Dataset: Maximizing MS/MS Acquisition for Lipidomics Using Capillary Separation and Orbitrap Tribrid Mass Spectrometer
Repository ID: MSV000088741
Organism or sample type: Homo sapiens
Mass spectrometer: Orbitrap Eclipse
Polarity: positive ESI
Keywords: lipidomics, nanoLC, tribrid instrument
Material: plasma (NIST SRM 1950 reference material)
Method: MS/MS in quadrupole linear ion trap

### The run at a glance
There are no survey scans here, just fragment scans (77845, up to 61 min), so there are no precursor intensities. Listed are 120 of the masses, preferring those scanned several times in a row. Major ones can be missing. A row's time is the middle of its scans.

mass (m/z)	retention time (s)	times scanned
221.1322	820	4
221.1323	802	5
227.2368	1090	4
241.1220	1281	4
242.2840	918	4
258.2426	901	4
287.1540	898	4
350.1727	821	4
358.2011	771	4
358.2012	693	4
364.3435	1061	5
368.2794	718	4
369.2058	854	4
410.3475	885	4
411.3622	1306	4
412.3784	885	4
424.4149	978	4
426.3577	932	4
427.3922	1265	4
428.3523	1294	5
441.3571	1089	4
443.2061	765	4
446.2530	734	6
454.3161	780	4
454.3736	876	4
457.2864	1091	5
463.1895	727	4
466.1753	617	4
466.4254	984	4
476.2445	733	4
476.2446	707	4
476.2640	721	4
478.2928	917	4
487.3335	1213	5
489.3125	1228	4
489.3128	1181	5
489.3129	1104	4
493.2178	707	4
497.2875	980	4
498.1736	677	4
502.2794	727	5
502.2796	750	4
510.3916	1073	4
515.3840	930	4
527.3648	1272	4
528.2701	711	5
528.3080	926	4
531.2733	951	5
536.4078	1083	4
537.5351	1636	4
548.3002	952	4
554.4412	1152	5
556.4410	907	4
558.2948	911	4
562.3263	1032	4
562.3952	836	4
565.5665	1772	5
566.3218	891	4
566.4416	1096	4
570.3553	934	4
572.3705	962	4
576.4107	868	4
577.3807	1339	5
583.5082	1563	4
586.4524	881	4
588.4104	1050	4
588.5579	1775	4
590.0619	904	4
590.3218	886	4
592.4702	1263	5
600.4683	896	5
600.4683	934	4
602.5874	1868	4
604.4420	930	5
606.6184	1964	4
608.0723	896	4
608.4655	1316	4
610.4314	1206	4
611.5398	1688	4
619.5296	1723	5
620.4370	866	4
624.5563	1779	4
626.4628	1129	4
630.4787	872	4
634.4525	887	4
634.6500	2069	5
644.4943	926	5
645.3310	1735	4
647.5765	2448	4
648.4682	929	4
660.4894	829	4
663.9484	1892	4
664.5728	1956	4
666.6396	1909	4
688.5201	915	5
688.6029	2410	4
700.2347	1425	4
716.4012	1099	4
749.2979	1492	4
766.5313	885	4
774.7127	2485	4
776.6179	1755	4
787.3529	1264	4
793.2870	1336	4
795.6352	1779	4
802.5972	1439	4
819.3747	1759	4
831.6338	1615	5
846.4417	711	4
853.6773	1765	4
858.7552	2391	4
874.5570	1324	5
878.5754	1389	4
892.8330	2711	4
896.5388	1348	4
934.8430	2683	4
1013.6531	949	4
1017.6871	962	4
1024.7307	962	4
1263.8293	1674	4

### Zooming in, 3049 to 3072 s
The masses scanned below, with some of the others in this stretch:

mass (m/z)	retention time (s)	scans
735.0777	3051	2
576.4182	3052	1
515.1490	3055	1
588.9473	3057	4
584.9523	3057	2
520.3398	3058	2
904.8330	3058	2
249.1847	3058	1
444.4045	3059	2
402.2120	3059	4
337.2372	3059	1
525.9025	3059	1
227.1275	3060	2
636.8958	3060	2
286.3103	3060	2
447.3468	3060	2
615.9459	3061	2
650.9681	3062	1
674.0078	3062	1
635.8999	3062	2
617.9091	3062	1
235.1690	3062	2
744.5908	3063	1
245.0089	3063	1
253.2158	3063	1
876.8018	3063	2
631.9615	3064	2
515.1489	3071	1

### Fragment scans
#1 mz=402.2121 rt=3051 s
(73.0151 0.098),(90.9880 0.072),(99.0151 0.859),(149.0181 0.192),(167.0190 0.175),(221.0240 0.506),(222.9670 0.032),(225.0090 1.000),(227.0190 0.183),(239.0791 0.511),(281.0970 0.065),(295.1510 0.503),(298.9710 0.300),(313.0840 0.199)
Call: Likely siloxane background ion. This scan alone may not settle the call.

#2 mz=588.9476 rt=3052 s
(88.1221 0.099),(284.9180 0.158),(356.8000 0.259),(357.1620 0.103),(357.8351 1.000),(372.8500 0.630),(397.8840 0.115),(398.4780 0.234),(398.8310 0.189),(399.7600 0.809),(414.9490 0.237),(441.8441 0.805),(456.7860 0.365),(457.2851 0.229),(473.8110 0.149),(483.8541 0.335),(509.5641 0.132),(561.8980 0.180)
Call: Likely inorganic or metal-containing ion.

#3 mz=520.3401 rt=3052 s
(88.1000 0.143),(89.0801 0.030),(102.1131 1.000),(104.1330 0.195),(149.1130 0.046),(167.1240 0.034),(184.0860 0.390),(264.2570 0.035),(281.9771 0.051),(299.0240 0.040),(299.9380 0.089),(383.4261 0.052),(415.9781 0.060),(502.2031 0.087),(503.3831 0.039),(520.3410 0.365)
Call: Tentative composition C26H51NO7P+. This scan alone may not settle the call. Some main peaks are unassigned, so the spectrum may be mixed.

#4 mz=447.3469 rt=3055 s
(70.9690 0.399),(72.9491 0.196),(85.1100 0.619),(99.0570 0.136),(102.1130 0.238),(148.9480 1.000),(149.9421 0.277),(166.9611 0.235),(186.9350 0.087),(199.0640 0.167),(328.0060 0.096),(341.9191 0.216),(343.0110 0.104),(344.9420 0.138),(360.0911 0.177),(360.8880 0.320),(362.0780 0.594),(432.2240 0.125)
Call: Tentative composition C28H47O4+. Some main peaks are unassigned, so the spectrum may be mixed.

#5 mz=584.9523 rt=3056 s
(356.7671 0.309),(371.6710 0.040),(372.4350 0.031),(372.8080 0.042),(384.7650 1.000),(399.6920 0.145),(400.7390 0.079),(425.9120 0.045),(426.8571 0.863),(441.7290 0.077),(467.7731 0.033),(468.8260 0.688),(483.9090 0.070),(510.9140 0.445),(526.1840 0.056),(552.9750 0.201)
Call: Likely inorganic or metal-containing ion.

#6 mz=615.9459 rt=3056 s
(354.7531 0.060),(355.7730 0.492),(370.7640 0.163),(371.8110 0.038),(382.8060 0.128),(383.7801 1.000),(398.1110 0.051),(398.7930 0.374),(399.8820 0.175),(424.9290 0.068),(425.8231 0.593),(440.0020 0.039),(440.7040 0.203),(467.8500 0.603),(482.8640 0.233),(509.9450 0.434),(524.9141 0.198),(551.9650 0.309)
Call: Likely inorganic or metal-containing ion.

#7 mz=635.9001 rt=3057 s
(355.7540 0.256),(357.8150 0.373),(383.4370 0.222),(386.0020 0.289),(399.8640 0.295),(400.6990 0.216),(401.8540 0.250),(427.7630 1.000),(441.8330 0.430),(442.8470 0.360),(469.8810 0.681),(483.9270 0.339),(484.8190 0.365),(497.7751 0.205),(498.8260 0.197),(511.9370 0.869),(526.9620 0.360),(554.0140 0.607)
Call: Likely inorganic or metal-containing ion.

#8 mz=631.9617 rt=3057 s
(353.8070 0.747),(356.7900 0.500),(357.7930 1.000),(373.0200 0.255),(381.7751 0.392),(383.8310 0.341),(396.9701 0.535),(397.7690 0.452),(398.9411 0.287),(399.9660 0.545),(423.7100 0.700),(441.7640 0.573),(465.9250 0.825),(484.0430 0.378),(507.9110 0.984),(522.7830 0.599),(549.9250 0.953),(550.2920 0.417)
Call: Likely inorganic or metal-containing ion.

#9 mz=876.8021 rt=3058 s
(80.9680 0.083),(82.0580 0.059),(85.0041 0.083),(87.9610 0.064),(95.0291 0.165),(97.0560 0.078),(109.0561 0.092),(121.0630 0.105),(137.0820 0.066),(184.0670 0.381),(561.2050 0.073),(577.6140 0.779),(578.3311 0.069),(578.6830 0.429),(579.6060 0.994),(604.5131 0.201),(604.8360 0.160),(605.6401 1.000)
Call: Tentative composition C55H106NO6+.

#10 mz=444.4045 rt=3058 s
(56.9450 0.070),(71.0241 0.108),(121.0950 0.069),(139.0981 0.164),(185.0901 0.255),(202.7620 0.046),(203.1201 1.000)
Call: Ion formula C26H54NO4+; adduct and structure open. This scan alone may not settle the call. Some main peaks are unassigned, so the spectrum may be mixed.

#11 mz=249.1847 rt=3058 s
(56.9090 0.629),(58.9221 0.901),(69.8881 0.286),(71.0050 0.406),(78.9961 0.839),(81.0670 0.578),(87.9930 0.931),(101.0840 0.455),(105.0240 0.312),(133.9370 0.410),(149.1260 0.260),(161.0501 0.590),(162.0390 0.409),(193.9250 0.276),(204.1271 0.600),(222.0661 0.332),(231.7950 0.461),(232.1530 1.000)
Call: Mass differences fit C2H7N to 204.1271.

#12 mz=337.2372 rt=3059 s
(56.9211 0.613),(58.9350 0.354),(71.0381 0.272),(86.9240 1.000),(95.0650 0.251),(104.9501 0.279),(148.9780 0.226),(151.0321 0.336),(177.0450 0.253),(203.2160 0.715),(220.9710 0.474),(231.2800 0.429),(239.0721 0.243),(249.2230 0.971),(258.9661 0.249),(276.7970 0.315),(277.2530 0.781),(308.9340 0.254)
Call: Tentative composition C20H33O4+. Some main peaks are unassigned, so the spectrum may be mixed.

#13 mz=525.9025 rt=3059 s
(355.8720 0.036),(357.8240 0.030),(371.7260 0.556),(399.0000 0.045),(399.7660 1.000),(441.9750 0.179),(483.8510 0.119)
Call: Likely inorganic or metal-containing ion.

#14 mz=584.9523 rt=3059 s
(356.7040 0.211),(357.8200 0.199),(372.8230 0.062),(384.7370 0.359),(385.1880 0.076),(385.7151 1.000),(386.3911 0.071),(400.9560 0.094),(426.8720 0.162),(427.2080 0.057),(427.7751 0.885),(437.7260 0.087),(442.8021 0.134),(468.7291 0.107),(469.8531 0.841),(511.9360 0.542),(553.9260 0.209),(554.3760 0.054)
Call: Likely inorganic or metal-containing ion.

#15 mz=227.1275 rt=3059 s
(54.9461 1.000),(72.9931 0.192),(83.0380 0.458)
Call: Ion formula C12H19O4+; adduct and structure open. This scan alone may not settle the call. Some main peaks are unassigned, so the spectrum may be mixed.

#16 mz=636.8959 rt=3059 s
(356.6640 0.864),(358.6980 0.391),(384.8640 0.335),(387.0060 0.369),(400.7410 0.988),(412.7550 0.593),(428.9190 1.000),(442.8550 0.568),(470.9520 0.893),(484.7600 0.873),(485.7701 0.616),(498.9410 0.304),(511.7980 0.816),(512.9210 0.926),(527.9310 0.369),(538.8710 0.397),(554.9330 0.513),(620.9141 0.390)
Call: Likely inorganic or metal-containing ion.

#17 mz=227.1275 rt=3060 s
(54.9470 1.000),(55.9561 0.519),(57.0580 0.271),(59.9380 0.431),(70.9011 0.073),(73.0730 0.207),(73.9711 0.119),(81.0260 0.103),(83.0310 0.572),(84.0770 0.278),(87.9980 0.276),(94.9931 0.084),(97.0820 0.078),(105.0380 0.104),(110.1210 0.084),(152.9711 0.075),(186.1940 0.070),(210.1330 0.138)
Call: Tentative composition C12H19O4+. This scan alone may not settle the call. Some main peaks are unassigned, so the spectrum may be mixed.

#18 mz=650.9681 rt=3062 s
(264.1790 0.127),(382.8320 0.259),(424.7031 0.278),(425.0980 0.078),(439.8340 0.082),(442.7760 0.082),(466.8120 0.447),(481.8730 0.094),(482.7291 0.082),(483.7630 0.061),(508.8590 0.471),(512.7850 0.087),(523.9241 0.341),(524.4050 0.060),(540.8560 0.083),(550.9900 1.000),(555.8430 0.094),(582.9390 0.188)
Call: Likely inorganic or metal-containing ion.

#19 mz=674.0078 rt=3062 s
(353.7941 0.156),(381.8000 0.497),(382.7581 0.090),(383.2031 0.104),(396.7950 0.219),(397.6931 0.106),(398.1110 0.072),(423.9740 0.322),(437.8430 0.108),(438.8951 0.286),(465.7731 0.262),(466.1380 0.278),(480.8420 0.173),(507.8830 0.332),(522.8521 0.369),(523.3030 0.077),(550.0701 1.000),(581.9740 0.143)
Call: Likely inorganic or metal-containing ion.

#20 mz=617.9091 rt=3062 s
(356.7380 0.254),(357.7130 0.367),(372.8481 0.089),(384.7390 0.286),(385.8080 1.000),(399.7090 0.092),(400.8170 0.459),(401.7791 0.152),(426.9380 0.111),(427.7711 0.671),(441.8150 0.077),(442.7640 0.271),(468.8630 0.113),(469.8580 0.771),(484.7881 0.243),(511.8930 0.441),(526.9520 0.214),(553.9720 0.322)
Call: Likely inorganic or metal-containing ion.

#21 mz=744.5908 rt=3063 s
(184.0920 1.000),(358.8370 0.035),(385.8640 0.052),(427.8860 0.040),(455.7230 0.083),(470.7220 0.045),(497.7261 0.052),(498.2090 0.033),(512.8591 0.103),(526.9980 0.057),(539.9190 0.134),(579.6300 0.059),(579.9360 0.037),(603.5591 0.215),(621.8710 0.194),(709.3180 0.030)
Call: Tentative composition C42H83NO7P+. This scan alone may not settle the call. Some main peaks are unassigned, so the spectrum may be mixed.

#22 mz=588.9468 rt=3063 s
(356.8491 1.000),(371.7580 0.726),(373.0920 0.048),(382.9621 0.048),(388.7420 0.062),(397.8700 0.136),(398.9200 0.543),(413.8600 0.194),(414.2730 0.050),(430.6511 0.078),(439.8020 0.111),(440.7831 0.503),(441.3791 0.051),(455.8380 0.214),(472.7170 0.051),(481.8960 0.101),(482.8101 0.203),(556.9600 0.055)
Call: Likely inorganic or metal-containing ion.

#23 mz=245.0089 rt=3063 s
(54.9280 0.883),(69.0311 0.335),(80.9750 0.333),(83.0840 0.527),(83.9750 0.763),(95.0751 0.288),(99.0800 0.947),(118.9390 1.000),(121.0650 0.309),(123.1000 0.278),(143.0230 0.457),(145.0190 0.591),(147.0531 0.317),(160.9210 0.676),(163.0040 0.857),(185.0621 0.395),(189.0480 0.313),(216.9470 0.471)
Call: No confident match or formula.

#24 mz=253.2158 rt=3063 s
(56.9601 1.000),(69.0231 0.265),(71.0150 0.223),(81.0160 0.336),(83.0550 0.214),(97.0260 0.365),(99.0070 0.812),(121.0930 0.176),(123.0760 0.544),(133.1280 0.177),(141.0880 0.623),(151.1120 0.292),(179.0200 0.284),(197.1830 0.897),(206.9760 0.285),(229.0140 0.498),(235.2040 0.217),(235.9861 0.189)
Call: Mass differences fit H2O to 235.2040.

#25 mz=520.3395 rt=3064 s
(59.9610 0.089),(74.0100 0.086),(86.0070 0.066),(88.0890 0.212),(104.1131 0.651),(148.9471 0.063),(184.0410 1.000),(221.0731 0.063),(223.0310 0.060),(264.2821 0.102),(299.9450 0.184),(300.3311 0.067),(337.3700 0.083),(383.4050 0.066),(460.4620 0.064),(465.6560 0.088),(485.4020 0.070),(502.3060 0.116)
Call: Tentative composition C26H51NO7P+. This scan alone may not settle the call.

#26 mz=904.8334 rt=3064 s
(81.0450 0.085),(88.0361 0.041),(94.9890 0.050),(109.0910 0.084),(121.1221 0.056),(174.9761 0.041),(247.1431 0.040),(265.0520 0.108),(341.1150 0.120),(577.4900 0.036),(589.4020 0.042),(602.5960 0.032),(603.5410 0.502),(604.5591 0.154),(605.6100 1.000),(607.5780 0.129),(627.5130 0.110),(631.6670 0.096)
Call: Ion formula C57H110NO6+; adduct and structure open.

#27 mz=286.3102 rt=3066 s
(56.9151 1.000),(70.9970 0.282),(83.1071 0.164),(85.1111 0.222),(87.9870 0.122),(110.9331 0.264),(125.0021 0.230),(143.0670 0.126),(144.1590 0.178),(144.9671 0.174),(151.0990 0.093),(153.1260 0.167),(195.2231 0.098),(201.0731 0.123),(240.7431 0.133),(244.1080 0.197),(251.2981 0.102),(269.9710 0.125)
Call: Not annotated.

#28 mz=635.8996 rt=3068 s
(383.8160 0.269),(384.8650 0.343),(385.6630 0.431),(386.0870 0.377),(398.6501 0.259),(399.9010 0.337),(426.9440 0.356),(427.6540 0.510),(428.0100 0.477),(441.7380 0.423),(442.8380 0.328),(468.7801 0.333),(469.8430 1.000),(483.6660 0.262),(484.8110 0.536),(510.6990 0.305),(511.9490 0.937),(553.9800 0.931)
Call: Likely inorganic or metal-containing ion.

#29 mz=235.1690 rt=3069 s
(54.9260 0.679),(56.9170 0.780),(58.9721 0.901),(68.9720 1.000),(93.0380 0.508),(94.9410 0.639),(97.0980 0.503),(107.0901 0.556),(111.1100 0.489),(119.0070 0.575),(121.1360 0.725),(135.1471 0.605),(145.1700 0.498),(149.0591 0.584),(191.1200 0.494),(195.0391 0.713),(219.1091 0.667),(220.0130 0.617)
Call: No annotation.

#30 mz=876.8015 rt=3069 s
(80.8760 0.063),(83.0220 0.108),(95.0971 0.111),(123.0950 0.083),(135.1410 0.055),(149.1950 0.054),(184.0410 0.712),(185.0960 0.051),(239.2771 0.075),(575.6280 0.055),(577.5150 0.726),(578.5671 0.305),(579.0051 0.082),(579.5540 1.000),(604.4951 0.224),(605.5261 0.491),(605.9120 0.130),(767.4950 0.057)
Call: Ion formula C55H106NO6+; adduct and structure open.

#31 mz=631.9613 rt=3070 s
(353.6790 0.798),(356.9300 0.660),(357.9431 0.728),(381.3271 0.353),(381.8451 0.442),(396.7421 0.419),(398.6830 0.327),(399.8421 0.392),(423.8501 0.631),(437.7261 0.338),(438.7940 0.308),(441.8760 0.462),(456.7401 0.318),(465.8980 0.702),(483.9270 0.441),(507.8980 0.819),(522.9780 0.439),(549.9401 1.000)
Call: Likely inorganic or metal-containing ion.

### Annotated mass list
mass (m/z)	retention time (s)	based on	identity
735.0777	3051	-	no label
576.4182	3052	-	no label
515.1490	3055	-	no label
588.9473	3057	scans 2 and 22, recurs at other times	probably an inorganic or metal-containing ion (perhaps background, or a peak's tail)
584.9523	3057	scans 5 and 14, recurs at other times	probably an inorganic or metal-containing ion (perhaps background, or a peak's tail)
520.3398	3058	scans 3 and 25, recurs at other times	tentatively C26H51NO7P+ (the spectrum may be mixed) (perhaps background, or a peak's tail)
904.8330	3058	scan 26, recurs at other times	C57H110NO6+ (perhaps background, or a peak's tail)
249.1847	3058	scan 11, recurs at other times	no label (perhaps background, or a peak's tail)
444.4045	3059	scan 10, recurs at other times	probably C26H54NO4+ (the spectrum may be mixed) (perhaps background, or a peak's tail)
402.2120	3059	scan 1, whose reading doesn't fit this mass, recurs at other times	no label (perhaps background, or a peak's tail)
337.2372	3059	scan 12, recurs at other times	tentatively C20H33O4+ (the spectrum may be mixed) (perhaps background, or a peak's tail)
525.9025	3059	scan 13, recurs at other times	probably an inorganic or metal-containing ion (perhaps background, or a peak's tail)
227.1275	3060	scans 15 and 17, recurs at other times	probably C12H19O4+ (the spectrum may be mixed) (perhaps background, or a peak's tail)
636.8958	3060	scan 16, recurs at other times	probably an inorganic or metal-containing ion (perhaps background, or a peak's tail)
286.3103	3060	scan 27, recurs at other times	no label (perhaps background, or a peak's tail)
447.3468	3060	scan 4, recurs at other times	tentatively C28H47O4+ (the spectrum may be mixed) (perhaps background, or a peak's tail)
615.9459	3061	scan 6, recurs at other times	probably an inorganic or metal-containing ion (perhaps background, or a peak's tail)
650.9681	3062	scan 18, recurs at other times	probably an inorganic or metal-containing ion (perhaps background, or a peak's tail)
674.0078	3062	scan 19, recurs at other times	probably an inorganic or metal-containing ion (perhaps background, or a peak's tail)
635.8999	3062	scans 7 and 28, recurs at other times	probably an inorganic or metal-containing ion (perhaps background, or a peak's tail)
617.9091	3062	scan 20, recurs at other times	probably an inorganic or metal-containing ion (perhaps background, or a peak's tail)
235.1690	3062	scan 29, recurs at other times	no label (perhaps background, or a peak's tail)
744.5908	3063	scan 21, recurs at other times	tentatively C42H83NO7P+ (the spectrum may be mixed) (perhaps background, or a peak's tail)
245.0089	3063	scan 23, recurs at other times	no label (perhaps background, or a peak's tail)
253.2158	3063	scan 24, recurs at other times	no label (perhaps background, or a peak's tail)
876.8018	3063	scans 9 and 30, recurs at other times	tentatively C55H106NO6+ (perhaps background, or a peak's tail)
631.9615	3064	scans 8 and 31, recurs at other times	probably an inorganic or metal-containing ion (perhaps background, or a peak's tail)
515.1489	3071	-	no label